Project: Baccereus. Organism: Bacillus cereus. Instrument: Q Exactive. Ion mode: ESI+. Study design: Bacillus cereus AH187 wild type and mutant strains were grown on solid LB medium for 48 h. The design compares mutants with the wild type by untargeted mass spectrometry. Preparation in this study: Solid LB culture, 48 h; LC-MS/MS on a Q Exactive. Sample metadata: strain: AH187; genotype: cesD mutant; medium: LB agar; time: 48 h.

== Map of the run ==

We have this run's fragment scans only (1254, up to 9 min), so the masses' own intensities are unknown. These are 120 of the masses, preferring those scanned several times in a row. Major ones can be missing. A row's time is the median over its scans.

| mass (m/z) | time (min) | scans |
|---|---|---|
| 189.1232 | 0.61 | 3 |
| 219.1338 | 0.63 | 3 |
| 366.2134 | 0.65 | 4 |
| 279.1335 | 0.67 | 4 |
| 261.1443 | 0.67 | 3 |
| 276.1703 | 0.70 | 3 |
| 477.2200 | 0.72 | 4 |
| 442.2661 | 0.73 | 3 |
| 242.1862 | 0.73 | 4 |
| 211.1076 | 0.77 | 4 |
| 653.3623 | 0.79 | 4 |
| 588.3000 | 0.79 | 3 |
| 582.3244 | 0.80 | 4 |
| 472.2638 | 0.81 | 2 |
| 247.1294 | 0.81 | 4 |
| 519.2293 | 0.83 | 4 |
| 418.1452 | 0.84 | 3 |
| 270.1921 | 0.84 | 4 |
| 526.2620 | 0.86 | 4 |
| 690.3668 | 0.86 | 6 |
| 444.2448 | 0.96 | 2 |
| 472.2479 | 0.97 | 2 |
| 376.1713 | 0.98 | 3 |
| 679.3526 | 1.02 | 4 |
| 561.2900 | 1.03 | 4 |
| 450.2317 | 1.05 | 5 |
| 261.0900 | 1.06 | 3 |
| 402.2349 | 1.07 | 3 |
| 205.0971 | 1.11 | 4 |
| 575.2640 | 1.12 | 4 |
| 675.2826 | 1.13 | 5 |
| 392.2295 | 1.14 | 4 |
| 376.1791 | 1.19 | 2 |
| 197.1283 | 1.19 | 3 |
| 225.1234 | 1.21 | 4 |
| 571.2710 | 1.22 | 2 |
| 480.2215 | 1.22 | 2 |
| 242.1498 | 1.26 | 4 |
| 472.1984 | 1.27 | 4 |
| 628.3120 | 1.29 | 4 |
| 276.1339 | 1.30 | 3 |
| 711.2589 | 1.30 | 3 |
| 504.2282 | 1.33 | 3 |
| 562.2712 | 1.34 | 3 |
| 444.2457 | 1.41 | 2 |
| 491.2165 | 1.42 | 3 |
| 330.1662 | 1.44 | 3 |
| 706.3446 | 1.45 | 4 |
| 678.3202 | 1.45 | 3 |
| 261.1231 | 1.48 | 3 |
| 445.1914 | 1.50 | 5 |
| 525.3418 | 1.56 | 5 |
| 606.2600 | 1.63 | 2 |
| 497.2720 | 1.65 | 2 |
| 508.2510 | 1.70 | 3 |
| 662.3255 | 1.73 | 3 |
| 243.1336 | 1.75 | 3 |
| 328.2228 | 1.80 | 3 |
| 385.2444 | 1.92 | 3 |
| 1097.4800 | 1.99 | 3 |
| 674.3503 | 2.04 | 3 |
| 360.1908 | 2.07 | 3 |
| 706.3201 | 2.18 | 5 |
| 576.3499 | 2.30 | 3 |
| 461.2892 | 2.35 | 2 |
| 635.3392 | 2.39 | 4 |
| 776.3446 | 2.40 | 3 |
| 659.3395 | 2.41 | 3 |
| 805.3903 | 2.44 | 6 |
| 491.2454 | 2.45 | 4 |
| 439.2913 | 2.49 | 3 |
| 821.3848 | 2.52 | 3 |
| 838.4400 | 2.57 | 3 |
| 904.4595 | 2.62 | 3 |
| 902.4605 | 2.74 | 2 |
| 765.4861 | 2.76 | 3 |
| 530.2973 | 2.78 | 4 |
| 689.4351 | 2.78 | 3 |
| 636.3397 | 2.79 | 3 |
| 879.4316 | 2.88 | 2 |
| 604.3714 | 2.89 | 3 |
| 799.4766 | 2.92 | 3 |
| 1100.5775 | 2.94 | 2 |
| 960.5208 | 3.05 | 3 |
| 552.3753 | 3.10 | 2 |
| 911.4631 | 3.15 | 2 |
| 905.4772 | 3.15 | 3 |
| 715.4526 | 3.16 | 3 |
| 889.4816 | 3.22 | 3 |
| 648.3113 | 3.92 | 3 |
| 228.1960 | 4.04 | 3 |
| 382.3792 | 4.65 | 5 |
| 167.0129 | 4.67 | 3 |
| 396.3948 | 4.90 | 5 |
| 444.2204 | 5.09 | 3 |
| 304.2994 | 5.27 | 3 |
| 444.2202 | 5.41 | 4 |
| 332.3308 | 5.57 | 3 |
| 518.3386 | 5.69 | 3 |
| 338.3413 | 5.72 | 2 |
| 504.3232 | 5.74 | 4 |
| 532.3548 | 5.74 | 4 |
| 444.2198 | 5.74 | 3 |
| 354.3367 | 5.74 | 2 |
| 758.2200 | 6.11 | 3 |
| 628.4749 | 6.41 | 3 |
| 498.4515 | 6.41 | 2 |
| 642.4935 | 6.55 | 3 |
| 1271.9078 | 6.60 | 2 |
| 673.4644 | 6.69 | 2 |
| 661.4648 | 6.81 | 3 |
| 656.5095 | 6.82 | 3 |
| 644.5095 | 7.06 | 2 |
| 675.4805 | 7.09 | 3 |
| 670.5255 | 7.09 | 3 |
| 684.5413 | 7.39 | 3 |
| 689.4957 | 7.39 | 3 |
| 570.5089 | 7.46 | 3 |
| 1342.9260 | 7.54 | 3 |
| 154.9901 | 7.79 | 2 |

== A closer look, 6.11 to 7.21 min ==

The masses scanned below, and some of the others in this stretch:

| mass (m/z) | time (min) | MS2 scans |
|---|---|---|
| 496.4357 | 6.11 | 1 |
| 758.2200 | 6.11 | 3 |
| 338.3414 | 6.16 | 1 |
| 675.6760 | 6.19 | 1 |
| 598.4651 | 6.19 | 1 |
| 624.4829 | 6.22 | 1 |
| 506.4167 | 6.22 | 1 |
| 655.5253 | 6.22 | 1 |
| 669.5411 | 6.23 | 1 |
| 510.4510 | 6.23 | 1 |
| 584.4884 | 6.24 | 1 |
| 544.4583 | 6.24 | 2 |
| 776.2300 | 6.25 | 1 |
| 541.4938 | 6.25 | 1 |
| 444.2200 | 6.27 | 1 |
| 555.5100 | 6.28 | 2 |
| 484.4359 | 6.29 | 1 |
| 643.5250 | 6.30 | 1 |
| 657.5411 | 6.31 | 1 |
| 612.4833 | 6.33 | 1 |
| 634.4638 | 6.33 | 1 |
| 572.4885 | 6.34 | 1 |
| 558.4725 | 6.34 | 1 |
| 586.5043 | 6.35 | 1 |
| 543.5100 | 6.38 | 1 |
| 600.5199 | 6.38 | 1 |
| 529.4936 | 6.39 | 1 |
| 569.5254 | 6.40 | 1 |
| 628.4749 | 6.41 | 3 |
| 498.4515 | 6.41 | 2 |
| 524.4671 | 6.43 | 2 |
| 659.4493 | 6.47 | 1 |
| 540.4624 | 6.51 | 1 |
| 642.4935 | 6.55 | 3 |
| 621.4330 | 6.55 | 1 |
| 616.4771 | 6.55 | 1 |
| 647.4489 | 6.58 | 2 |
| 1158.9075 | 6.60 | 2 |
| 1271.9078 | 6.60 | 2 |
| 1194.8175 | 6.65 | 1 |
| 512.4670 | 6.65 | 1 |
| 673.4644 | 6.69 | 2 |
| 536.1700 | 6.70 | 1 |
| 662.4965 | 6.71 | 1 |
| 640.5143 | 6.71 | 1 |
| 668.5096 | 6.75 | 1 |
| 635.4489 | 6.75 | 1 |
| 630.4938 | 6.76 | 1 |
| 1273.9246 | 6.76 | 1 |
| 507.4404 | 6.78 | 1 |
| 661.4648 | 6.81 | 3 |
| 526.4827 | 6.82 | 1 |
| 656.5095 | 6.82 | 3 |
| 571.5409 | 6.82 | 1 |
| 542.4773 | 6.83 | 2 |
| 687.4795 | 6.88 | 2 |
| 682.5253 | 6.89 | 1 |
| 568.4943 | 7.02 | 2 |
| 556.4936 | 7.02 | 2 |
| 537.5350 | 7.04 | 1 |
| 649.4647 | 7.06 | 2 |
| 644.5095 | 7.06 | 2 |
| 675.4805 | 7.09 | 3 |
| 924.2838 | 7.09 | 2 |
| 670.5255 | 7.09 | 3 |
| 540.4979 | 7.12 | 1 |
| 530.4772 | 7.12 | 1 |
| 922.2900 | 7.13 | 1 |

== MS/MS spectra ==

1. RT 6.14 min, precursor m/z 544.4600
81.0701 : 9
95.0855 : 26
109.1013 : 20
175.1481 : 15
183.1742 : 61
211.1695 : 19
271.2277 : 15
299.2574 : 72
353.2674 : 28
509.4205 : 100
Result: Low-mass fragments fit 109.1013 C8H13+, 95.0855 C7H11+, 81.0701 C6H9+.

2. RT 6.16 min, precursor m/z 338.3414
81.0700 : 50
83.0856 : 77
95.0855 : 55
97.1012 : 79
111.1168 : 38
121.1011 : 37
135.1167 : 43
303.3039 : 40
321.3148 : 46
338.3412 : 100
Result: Ion formula C22H44NO+; adduct and structure open. May be an in-source fragment. (p = 1.00).
Assigned peaks:
m/z 81.0700 C6H9+
m/z 83.0856 C6H11+
m/z 95.0855 C7H11+
m/z 97.1012 C7H13+
m/z 111.1168 C8H15+
m/z 121.1011 C9H13+
m/z 135.1167 C10H15+
m/z 303.3039 C22H39+
m/z 321.3148 C22H41O+
m/z 338.3412 C22H44NO+ precursor

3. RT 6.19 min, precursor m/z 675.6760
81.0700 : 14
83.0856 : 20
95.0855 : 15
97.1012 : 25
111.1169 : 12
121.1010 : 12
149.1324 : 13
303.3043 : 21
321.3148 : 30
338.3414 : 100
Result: Ion formula C44H87N2O2+; adduct and structure open. (p = 0.99).
Assigned peaks:
m/z 81.0700 C6H9+
m/z 83.0856 C6H11+
m/z 95.0855 C7H11+
m/z 97.1012 C7H13+
m/z 111.1169 C8H15+
m/z 121.1010 C9H13+
m/z 149.1324 C11H17+
m/z 303.3043 C22H39+
m/z 321.3148 C22H41O+
m/z 338.3414 C22H44NO+

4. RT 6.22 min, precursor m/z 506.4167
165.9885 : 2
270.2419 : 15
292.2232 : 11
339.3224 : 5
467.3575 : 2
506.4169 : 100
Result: Ion formula C29H57NNaO4+; adduct and structure open. This ion alone may not settle the call. (p = 0.91).
Assigned peaks:
m/z 270.2419 C16H32NO2+
m/z 292.2232 C16H31NNaO2+
m/z 506.4169 C29H57NNaO4+ precursor

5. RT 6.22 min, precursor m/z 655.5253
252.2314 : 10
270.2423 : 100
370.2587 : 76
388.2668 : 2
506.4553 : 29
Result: Best ion formula, uncertain: C37H71N2O7+. (p = 0.51).
Assigned peaks:
m/z 252.2314 C16H30NO+
m/z 270.2423 C16H32NO2+
m/z 370.2587 C20H36NO5+
m/z 506.4553 C32H60NO3+

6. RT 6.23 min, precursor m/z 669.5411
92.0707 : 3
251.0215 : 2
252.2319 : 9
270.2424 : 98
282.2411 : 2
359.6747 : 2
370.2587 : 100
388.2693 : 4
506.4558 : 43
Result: Tentative formulas, best first: C38H73N2O7+ 0.82. Under C38H73N2O7+: assigned product ions: 506.4558 C32H60NO3+, 370.2587 C20H36NO5+, 270.2424 C16H32NO2+, 252.2319 C16H30NO+.

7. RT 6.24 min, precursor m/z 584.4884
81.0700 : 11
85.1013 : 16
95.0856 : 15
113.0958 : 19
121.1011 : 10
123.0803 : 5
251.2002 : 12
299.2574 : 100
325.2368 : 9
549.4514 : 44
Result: Best ion formula, uncertain: C34H66NO6+. (p = 0.51).
Assigned peaks:
m/z 81.0700 C6H9+
m/z 85.1013 C6H13+
m/z 95.0856 C7H11+
m/z 113.0958 C7H13O+
m/z 121.1011 C9H13+
m/z 123.0803 C8H11O+
m/z 251.2002 C16H27O2+
m/z 299.2574 C18H35O3+
m/z 325.2368 C19H33O4+
m/z 549.4514 C34H61O5+

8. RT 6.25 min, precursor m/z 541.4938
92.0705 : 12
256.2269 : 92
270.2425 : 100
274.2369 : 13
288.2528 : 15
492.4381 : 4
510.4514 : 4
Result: Best ion formula, uncertain: C32H65N2O4+. (p = 0.53).
Assigned peaks:
m/z 92.0705 C3H10NO2+
m/z 256.2269 C15H30NO2+
m/z 270.2425 C16H32NO2+
m/z 274.2369 C15H32NO3+
m/z 288.2528 C16H34NO3+
m/z 510.4514 C31H60NO4+

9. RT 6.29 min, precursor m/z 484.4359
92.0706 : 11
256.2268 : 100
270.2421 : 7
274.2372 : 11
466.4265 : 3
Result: Ion formula C29H58NO4+; adduct and structure open. (p = 1.00).
Assigned peaks:
m/z 92.0706 C3H10NO2+
m/z 256.2268 C15H30NO2+
m/z 270.2421 C16H32NO2+
m/z 274.2372 C15H32NO3+

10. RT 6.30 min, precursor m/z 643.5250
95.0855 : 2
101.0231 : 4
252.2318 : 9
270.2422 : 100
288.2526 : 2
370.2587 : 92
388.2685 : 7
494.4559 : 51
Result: Likely formula C36H67NO7 ([M+NH4]+, ion C36H71N2O7+). (p = 0.95). Likely class: Fatty Acyls.
Assigned peaks:
m/z 252.2318 C16H30NO+
m/z 270.2422 C16H32NO2+
m/z 370.2587 C20H36NO5+
m/z 388.2685 C20H38NO6+
m/z 494.4559 C31H60NO3+
Structure candidates for C36H67NO7 [M+NH4]+, most likely first:
CCCCCCCCCCCCCCCC(=O)OCC(COC(=O)CCC(=O)O)NC(=O)CCCCCCCCCCCC (in silico), p=13%
none of these, p=87%

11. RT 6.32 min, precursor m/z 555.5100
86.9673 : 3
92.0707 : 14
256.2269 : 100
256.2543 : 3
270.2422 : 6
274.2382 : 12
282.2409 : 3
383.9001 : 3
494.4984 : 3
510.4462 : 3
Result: Best ion formula, uncertain: C33H67N2O4+. A better scan would help confirm this. (p = 0.79).
Assigned peaks:
m/z 92.0707 C3H10NO2+
m/z 256.2269 C15H30NO2+
m/z 270.2422 C16H32NO2+
m/z 274.2382 C15H32NO3+

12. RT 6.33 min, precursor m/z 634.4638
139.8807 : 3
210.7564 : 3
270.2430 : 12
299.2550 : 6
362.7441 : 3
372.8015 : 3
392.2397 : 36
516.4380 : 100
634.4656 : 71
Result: Likely formula C35H65NO7 ([M+Na]+, ion C35H65NNaO7+). This ion alone may not settle the call. (p = 0.92).
Assigned peaks:
m/z 270.2430 C16H32NO2+
m/z 392.2397 C20H35NNaO5+
m/z 516.4380 C31H59NNaO3+
m/z 634.4656 C35H65NNaO7+ precursor

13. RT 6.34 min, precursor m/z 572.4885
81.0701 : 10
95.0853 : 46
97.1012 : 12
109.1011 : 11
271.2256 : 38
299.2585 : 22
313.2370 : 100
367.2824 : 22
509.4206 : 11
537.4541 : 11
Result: Best ion formula, uncertain: C33H66NO6+.
Assigned peaks:
m/z 81.0701 C6H9+
m/z 95.0853 C7H11+
m/z 97.1012 C7H13+
m/z 109.1011 C8H13+
m/z 271.2256 C16H31O3+
m/z 299.2585 C18H35O3+
m/z 313.2370 C18H33O4+
m/z 509.4206 C31H57O5+

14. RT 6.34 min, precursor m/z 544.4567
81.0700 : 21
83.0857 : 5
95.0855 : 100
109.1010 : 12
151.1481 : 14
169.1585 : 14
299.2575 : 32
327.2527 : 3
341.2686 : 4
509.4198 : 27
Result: Best ion formula, uncertain: C31H62NO6+.
Assigned peaks:
m/z 81.0700 C6H9+
m/z 83.0857 C6H11+
m/z 95.0855 C7H11+
m/z 109.1010 C8H13+
m/z 151.1481 C11H19+
m/z 169.1585 C11H21O+
m/z 299.2575 C18H35O3+
m/z 509.4198 C31H57O5+

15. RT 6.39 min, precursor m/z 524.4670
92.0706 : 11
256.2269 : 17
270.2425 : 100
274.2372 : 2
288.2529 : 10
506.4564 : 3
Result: Likely formula C32H61NO4 ([M+H]+, ion C32H62NO4+). (p = 0.75).
Assigned peaks:
m/z 92.0706 C3H10NO2+
m/z 256.2269 C15H30NO2+
m/z 270.2425 C16H32NO2+
m/z 288.2529 C16H34NO3+

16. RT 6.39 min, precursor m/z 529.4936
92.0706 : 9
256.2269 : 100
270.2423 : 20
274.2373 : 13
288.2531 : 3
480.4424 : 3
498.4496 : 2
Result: Best ion formula, uncertain: C31H65N2O4+. (p = 0.84).
Assigned peaks:
m/z 92.0706 C3H10NO2+
m/z 256.2269 C15H30NO2+
m/z 270.2423 C16H32NO2+
m/z 274.2373 C15H32NO3+

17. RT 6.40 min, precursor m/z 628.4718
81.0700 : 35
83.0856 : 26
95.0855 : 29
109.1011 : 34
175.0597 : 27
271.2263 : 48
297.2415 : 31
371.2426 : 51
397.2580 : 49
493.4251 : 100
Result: Tentative formulas, best first: C35H67NO6P+ 0.09. Low-mass fragments fit 109.1011 C8H13+, 95.0855 C7H11+, 83.0856 C6H11+, 81.0700 C6H9+.

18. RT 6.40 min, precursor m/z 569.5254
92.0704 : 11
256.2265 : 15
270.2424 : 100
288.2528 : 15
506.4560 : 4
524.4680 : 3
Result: Best ion formula, uncertain: C34H69N2O4+. (p = 0.51).
Assigned peaks:
m/z 92.0704 C3H10NO2+
m/z 256.2265 C15H30NO2+
m/z 270.2424 C16H32NO2+
m/z 288.2528 C16H34NO3+
m/z 506.4560 C32H60NO3+

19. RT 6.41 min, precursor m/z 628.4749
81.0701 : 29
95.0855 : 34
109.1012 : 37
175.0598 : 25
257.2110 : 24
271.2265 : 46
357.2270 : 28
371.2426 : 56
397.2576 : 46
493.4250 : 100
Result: Likely formula C35H62O8 ([M+NH4]+, ion C35H66NO8+). (p = 0.96).
Assigned peaks:
m/z 81.0701 C6H9+
m/z 95.0855 C7H11+
m/z 109.1012 C8H13+
m/z 175.0598 C7H11O5+
m/z 257.2110 C15H29O3+
m/z 271.2265 C16H31O3+
m/z 357.2270 C19H33O6+
m/z 371.2426 C20H35O6+
m/z 397.2576 C22H37O6+
m/z 493.4250 C31H57O4+

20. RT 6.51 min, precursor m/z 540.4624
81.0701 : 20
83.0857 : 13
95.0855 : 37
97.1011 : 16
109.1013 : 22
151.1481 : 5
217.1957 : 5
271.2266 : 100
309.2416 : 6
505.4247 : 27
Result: The fragments point to diacylglycerol: DG 13:0_16:2, C32H58O5, [M+NH4]+. Double-bond positions are not determined.
Assigned peaks:
m/z 81.0701 C6H9+
m/z 83.0857 C6H11+
m/z 95.0855 C7H11+
m/z 97.1011 C7H13+
m/z 109.1013 C8H13+
m/z 151.1481 C11H19+
m/z 217.1957 C16H25+
m/z 271.2266 C16H31O3+
m/z 309.2416 C19H33O3+
m/z 505.4247 C32H57O4+

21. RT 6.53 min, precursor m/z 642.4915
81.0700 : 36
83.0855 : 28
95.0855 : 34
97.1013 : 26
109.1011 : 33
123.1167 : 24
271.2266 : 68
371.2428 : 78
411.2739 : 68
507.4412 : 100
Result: Likely formula C36H64O8 ([M+NH4]+, ion C36H68NO8+). (p = 0.93). Likely class: Glycerolipids.
Assigned peaks:
m/z 81.0700 C6H9+
m/z 83.0855 C6H11+
m/z 95.0855 C7H11+
m/z 97.1013 C7H13+
m/z 109.1011 C8H13+
m/z 123.1167 C9H15+
m/z 271.2266 C16H31O3+
m/z 371.2428 C20H35O6+
m/z 411.2739 C23H39O6+
m/z 507.4412 C32H59O4+

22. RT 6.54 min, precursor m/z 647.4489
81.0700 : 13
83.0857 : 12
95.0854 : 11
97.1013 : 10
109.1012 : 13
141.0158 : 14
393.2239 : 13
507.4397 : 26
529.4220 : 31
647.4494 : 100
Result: Elutes with scan 21, and the two masses fit one molecule, C36H64O8, as [M+NH4]+ there and [M+Na]+ here. So this ion is probably C36H64NaO8+.
Assigned peaks:
m/z 81.0700 C6H9+
m/z 83.0857 C6H11+
m/z 95.0854 C7H11+
m/z 97.1013 C7H13+
m/z 109.1012 C8H13+
m/z 141.0158 C4H6NaO4+
m/z 393.2239 C20H34NaO6+
m/z 529.4220 C32H58NaO4+
m/z 647.4494 C36H64NaO8+ precursor

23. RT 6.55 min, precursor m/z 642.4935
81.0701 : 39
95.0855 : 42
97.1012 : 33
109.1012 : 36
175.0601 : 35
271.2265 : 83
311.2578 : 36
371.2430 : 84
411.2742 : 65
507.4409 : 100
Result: Likely formula C36H64O8 ([M+NH4]+, ion C36H68NO8+). (p = 0.93). Likely class: Glycerolipids.
Assigned peaks:
m/z 81.0701 C6H9+
m/z 95.0855 C7H11+
m/z 97.1012 C7H13+
m/z 109.1012 C8H13+
m/z 175.0601 C7H11O5+
m/z 271.2265 C16H31O3+
m/z 311.2578 C19H35O3+
m/z 371.2430 C20H35O6+
m/z 411.2742 C23H39O6+
m/z 507.4409 C32H59O4+

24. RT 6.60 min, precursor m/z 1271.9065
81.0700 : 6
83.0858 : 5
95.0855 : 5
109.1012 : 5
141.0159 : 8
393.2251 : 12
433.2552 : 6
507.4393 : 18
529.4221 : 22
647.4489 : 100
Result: Comes out with scan 21, and together they fit one molecule, C36H64O8, as [M+NH4]+ there and [2M+Na]+ here. That would make the ion C72H128NaO16+.

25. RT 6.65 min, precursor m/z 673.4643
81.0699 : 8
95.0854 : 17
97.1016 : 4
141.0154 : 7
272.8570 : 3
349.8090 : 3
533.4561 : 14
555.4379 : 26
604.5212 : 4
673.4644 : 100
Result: Best ion formula, uncertain: C38H66NaO8+. (p = 0.57).
Assigned peaks:
m/z 81.0699 C6H9+
m/z 95.0854 C7H11+
m/z 97.1016 C7H13+
m/z 141.0154 C4H6NaO4+
m/z 533.4561 C34H61O4+
m/z 673.4644 C38H66NaO8+ precursor
Structure candidates for C38H66O8 [M+Na]+, most likely first:
CCCCCCCCCCC(O)C1CCC(C2CCC(C3CCC(CCCCCCCC4CC(CC(C)=O)C(=O)O4)O3)OCO2)O1, p=12%
none of these, p=88%

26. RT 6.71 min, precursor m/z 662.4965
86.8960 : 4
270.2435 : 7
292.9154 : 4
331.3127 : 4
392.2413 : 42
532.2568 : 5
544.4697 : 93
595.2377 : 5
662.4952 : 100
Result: Best ion formula, uncertain: C37H69NNaO7+. This ion alone may not settle the call. (p = 0.73).
Assigned peaks:
m/z 270.2435 C16H32NO2+
m/z 392.2413 C20H35NNaO5+
m/z 662.4952 C37H69NNaO7+ precursor

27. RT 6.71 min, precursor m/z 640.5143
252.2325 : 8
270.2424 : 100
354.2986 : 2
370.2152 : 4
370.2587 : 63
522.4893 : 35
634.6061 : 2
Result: Likely formula C37H69NO7 ([M+H]+, ion C37H70NO7+). (p = 0.74).
Assigned peaks:
m/z 252.2325 C16H30NO+
m/z 270.2424 C16H32NO2+
m/z 370.2587 C20H36NO5+
m/z 522.4893 C33H64NO3+

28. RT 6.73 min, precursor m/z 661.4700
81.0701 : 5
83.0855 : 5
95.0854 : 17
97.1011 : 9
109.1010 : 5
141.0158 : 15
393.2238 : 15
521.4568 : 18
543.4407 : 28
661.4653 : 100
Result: Low-mass fragments fit 109.1010 C8H13+, 97.1011 C7H13+, 95.0854 C7H11+, 83.0855 C6H11+, 81.0701 C6H9+.

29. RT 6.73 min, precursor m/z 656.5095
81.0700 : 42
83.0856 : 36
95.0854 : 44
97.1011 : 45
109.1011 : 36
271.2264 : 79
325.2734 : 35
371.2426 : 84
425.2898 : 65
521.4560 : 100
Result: Best ion formula, uncertain: C37H70NO8+.
Assigned peaks:
m/z 81.0700 C6H9+
m/z 83.0856 C6H11+
m/z 95.0854 C7H11+
m/z 97.1011 C7H13+
m/z 109.1011 C8H13+
m/z 271.2264 C16H31O3+
m/z 325.2734 C20H37O3+
m/z 371.2426 C20H35O6+
m/z 425.2898 C24H41O6+
m/z 521.4560 C33H61O4+

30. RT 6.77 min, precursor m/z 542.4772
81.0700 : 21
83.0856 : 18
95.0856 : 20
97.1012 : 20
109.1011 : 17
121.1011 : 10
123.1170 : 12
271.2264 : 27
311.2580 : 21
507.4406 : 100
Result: [M+NH4]+ of DG 13:0_16:1, C32H60O5 (rule-based lipid annotation). Double-bond positions are not determined.
Assigned peaks:
m/z 81.0700 C6H9+
m/z 83.0856 C6H11+
m/z 95.0856 C7H11+
m/z 97.1012 C7H13+
m/z 109.1011 C8H13+
m/z 121.1011 C9H13+
m/z 123.1170 C9H15+
m/z 271.2264 C16H31O3+
m/z 311.2580 C19H35O3+
m/z 507.4406 C32H59O4+

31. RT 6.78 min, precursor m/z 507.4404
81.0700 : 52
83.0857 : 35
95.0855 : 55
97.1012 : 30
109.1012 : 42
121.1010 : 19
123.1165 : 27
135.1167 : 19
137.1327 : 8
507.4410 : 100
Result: Appears at about the same time as scan 30, and the two masses fit one molecule, C32H60O5, as [M+NH4]+ there and [M+H-H2O]+ here. That would make the ion C32H59O4+.
Assigned peaks:
m/z 81.0700 C6H9+
m/z 83.0857 C6H11+
m/z 95.0855 C7H11+
m/z 97.1012 C7H13+
m/z 109.1012 C8H13+
m/z 121.1010 C9H13+
m/z 123.1165 C9H15+
m/z 135.1167 C10H15+
m/z 137.1327 C10H17+
m/z 507.4410 C32H59O4+ precursor

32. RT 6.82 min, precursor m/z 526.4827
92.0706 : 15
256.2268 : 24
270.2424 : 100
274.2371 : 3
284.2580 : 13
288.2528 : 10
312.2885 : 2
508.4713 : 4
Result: Ion formula C32H64NO4+; adduct and structure open. (p = 1.00).
Assigned peaks:
m/z 92.0706 C3H10NO2+
m/z 256.2268 C15H30NO2+
m/z 270.2424 C16H32NO2+
m/z 284.2580 C17H34NO2+
m/z 288.2528 C16H34NO3+

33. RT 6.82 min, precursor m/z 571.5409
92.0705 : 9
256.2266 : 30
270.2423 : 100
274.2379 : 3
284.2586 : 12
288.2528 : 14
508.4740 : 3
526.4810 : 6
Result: Best ion formula, uncertain: C34H71N2O4+. (p = 0.74).
Assigned peaks:
m/z 92.0705 C3H10NO2+
m/z 256.2266 C15H30NO2+
m/z 270.2423 C16H32NO2+
m/z 284.2586 C17H34NO2+
m/z 288.2528 C16H34NO3+
m/z 526.4810 C32H64NO4+

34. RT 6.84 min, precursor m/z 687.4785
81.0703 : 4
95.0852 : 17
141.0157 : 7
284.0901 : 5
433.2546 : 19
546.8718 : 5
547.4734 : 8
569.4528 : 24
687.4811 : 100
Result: Best ion formula, uncertain: C39H68NaO8+.
Assigned peaks:
m/z 81.0703 C6H9+
m/z 95.0852 C7H11+
m/z 141.0157 C4H6NaO4+
m/z 284.0901 C13H16O7+•
m/z 433.2546 C23H38NaO6+
m/z 547.4734 C35H63O4+
m/z 569.4528 C35H62NaO4+
m/z 687.4811 C39H68NaO8+ precursor

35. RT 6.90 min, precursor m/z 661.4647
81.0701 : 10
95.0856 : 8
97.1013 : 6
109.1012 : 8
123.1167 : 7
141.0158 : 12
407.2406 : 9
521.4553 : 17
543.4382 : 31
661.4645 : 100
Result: Best ion formula, uncertain: C37H66NaO8+.
Assigned peaks:
m/z 81.0701 C6H9+
m/z 95.0856 C7H11+
m/z 97.1013 C7H13+
m/z 109.1012 C8H13+
m/z 123.1167 C9H15+
m/z 141.0158 C4H6NaO4+
m/z 407.2406 C21H36NaO6+
m/z 661.4645 C37H66NaO8+ precursor

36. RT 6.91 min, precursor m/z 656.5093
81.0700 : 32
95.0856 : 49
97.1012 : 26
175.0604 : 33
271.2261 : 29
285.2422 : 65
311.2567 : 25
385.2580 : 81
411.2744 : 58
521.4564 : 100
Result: Likely formula C37H66O8 ([M+NH4]+, ion C37H70NO8+). (p = 0.98).
Assigned peaks:
m/z 81.0700 C6H9+
m/z 95.0856 C7H11+
m/z 97.1012 C7H13+
m/z 175.0604 C7H11O5+
m/z 271.2261 C16H31O3+
m/z 285.2422 C17H33O3+
m/z 311.2567 C19H35O3+
m/z 385.2580 C21H37O6+
m/z 411.2744 C23H39O6+
m/z 521.4564 C33H61O4+

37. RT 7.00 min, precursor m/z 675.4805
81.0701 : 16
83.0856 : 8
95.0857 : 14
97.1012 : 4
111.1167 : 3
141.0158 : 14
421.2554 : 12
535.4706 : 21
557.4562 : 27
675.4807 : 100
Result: Best ion formula, uncertain: C38H68NaO8+.
Assigned peaks:
m/z 81.0701 C6H9+
m/z 83.0856 C6H11+
m/z 95.0857 C7H11+
m/z 97.1012 C7H13+
m/z 111.1167 C8H15+
m/z 141.0158 C4H6NaO4+
m/z 421.2554 C22H38NaO6+
m/z 557.4562 C36H61O4+
m/z 675.4807 C38H68NaO8+ precursor

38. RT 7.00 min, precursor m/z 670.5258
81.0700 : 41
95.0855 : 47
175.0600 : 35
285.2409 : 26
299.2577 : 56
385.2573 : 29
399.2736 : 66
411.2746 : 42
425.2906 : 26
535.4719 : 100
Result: Likely formula C38H68O8 ([M+NH4]+, ion C38H72NO8+). (p = 0.98).
Assigned peaks:
m/z 81.0700 C6H9+
m/z 95.0855 C7H11+
m/z 175.0600 C7H11O5+
m/z 299.2577 C18H35O3+
m/z 385.2573 C21H37O6+
m/z 399.2736 C22H39O6+
m/z 411.2746 C23H39O6+
m/z 425.2906 C24H41O6+
m/z 535.4719 C34H63O4+

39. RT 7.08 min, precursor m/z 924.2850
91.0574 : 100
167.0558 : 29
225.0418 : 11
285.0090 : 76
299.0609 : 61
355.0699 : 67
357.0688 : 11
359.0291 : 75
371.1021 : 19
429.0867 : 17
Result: Likely siloxane background ion. (p = 0.95)

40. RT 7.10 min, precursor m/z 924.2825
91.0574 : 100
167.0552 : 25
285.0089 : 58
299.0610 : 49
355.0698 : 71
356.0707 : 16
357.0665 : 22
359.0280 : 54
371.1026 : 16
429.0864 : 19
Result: Likely siloxane background ion. (p = 0.95)

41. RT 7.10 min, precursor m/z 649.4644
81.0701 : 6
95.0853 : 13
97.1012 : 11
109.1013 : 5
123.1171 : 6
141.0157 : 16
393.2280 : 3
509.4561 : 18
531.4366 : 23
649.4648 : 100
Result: Best ion formula, uncertain: C36H66NaO8+.
Assigned peaks:
m/z 81.0701 C6H9+
m/z 95.0853 C7H11+
m/z 97.1012 C7H13+
m/z 109.1013 C8H13+
m/z 123.1171 C9H15+
m/z 141.0157 C4H6NaO4+
m/z 509.4561 C32H61O4+
m/z 531.4366 C32H60NaO4+
m/z 649.4648 C36H66NaO8+ precursor

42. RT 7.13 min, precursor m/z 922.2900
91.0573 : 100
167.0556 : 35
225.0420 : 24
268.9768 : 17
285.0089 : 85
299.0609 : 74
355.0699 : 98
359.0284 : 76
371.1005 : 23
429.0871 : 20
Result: Likely siloxane background ion. (p = 0.95)

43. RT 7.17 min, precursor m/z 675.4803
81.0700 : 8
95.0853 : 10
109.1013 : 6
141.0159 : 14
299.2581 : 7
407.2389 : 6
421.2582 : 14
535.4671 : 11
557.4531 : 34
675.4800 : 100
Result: Elutes with scan 38, and together they fit one molecule, C38H68O8, as [M+NH4]+ there and [M+Na]+ here. So this ion is probably C38H68NaO8+.
Assigned peaks:
m/z 81.0700 C6H9+
m/z 95.0853 C7H11+
m/z 109.1013 C8H13+
m/z 141.0159 C4H6NaO4+
m/z 299.2581 C18H35O3+
m/z 407.2389 C21H36NaO6+
m/z 421.2582 C24H37O6+
m/z 535.4671 C32H64NaO4+
m/z 557.4531 C34H62NaO4+
m/z 675.4800 C38H68NaO8+ precursor

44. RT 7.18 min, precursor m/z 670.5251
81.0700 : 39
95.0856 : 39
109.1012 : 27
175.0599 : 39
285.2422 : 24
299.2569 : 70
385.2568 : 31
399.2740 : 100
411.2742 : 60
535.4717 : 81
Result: Likely formula C38H68O8 ([M+NH4]+, ion C38H72NO8+). (p = 0.98).
Assigned peaks:
m/z 81.0700 C6H9+
m/z 95.0856 C7H11+
m/z 109.1012 C8H13+
m/z 175.0599 C7H11O5+
m/z 285.2422 C17H33O3+
m/z 299.2569 C18H35O3+
m/z 385.2568 C21H37O6+
m/z 399.2740 C22H39O6+
m/z 411.2742 C23H39O6+
m/z 535.4717 C34H63O4+

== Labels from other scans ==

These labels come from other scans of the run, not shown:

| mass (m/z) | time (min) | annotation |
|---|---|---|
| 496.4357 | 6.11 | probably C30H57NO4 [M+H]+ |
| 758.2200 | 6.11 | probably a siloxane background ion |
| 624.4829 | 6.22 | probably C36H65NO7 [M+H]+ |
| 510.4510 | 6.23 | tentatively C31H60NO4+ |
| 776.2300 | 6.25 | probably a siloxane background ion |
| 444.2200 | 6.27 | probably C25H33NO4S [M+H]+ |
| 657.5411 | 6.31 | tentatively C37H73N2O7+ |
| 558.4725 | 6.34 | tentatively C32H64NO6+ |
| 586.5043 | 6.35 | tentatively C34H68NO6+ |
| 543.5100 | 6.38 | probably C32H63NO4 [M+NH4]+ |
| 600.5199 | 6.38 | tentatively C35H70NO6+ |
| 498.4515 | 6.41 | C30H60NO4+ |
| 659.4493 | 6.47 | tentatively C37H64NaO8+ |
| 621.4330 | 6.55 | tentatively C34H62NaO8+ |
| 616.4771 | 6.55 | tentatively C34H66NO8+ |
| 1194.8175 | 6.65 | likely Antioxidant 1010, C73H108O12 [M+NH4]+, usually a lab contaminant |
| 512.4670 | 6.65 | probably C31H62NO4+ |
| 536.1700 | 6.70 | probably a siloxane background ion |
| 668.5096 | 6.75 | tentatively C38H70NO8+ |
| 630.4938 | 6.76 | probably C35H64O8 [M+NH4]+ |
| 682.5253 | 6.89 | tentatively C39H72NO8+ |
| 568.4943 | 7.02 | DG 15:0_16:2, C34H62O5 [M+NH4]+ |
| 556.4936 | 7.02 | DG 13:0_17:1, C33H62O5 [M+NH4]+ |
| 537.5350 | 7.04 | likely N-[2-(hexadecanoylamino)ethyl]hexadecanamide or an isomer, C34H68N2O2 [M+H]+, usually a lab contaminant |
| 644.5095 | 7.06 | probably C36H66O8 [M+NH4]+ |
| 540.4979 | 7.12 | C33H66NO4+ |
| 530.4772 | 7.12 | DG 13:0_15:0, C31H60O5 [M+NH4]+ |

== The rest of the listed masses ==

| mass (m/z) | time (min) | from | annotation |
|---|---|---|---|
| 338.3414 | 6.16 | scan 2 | C22H44NO+ |
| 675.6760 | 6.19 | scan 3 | C44H87N2O2+ |
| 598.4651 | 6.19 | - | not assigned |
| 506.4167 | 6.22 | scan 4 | probably C29H57NNaO4+ |
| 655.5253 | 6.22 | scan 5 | tentatively C37H71N2O7+ |
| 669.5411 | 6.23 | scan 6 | not assigned |
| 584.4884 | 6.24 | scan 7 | tentatively C34H66NO6+ |
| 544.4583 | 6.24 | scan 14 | tentatively C31H62NO6+ |
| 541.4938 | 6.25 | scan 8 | tentatively C32H65N2O4+ |
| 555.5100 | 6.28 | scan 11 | tentatively C33H67N2O4+ |
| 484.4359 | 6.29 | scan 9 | C29H58NO4+ |
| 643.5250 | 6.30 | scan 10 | probably C36H67NO7 [M+NH4]+ |
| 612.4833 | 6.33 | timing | probably [M+H]+ of the molecule that gives 634.4638 (C35H65NO7) |
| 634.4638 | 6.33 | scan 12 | probably C35H65NO7 [M+Na]+ |
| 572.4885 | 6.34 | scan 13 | tentatively C33H66NO6+ |
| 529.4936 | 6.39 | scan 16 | tentatively C31H65N2O4+ |
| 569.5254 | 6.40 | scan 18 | tentatively C34H69N2O4+ |
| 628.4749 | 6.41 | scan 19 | probably C35H62O8 [M+NH4]+ |
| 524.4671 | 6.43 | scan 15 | probably C32H61NO4 [M+H]+ |
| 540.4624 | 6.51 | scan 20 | DG 13:0_16:2, C32H58O5 [M+NH4]+ |
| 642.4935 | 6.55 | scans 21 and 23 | probably C36H64O8 [M+NH4]+ |
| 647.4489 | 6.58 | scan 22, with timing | probably [M+Na]+ of the molecule that gives 642.4935 (C36H64O8) |
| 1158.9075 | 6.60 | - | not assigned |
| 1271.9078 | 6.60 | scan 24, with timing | probably [2M+Na]+ of the molecule that gives 642.4935 (C36H64O8) |
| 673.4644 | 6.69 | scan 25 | tentatively C38H66NaO8+ |
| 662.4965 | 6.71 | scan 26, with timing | probably [M+Na]+ of the molecule that gives 640.5143 (C37H69NO7) |
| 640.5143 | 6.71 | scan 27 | probably C37H69NO7 [M+H]+ |
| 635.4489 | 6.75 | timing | probably [M+Na]+ of the molecule that gives 630.4938 (C35H64O8) |
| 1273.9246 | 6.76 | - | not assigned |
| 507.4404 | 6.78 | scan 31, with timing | probably [M+H-H2O]+ of the molecule that gives 542.4773 (DG 13:0_16:1) |
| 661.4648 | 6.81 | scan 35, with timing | probably [M+Na]+ of the molecule that gives 656.5095 (C37H66O8) |
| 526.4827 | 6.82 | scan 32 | C32H64NO4+ |
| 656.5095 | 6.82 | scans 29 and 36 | probably C37H66O8 [M+NH4]+ |
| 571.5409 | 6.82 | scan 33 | tentatively C34H71N2O4+ |
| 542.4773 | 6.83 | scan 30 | DG 13:0_16:1, C32H60O5 [M+NH4]+ |
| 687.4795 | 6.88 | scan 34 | tentatively C39H68NaO8+ |
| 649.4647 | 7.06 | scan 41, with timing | probably [M+Na]+ of the molecule that gives 644.5095 (C36H66O8) |
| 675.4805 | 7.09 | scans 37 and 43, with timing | probably [M+Na]+ of the molecule that gives 670.5255 (C38H68O8) |
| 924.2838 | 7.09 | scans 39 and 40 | probably a siloxane background ion |
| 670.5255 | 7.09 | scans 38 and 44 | probably C38H68O8 [M+NH4]+ |
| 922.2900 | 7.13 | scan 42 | probably a siloxane background ion |

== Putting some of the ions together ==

- At 6.33 min, 2 masses probably come from one molecule, C35H65NO7: 634.4638 [M+Na]+ and 612.4833 [M+H]+.
- At 6.55 min, 3 masses probably come from one molecule, C36H64O8: 642.4935 [M+NH4]+, 647.4489 [M+Na]+ and 1271.9078 [2M+Na]+.
- At 6.71 min, 2 masses probably come from one molecule, C37H69NO7: 640.5143 [M+H]+ and 662.4965 [M+Na]+.
- At 6.76 min, 2 masses probably come from one molecule, C35H64O8: 630.4938 [M+NH4]+ and 635.4489 [M+Na]+.
- At 6.82 min, 2 masses probably come from one molecule, C37H66O8: 656.5095 [M+NH4]+ and 661.4648 [M+Na]+.
- At 6.83 min, 2 masses probably come from one molecule, DG 13:0_16:1 (C32H60O5): 542.4773 [M+NH4]+ and 507.4404 [M+H-H2O]+.
- At 7.06 min, 2 masses probably come from one molecule, C36H66O8: 644.5095 [M+NH4]+ and 649.4647 [M+Na]+.
- At 7.09 min, 2 masses probably come from one molecule, C38H68O8: 670.5255 [M+NH4]+ and 675.4805 [M+Na]+.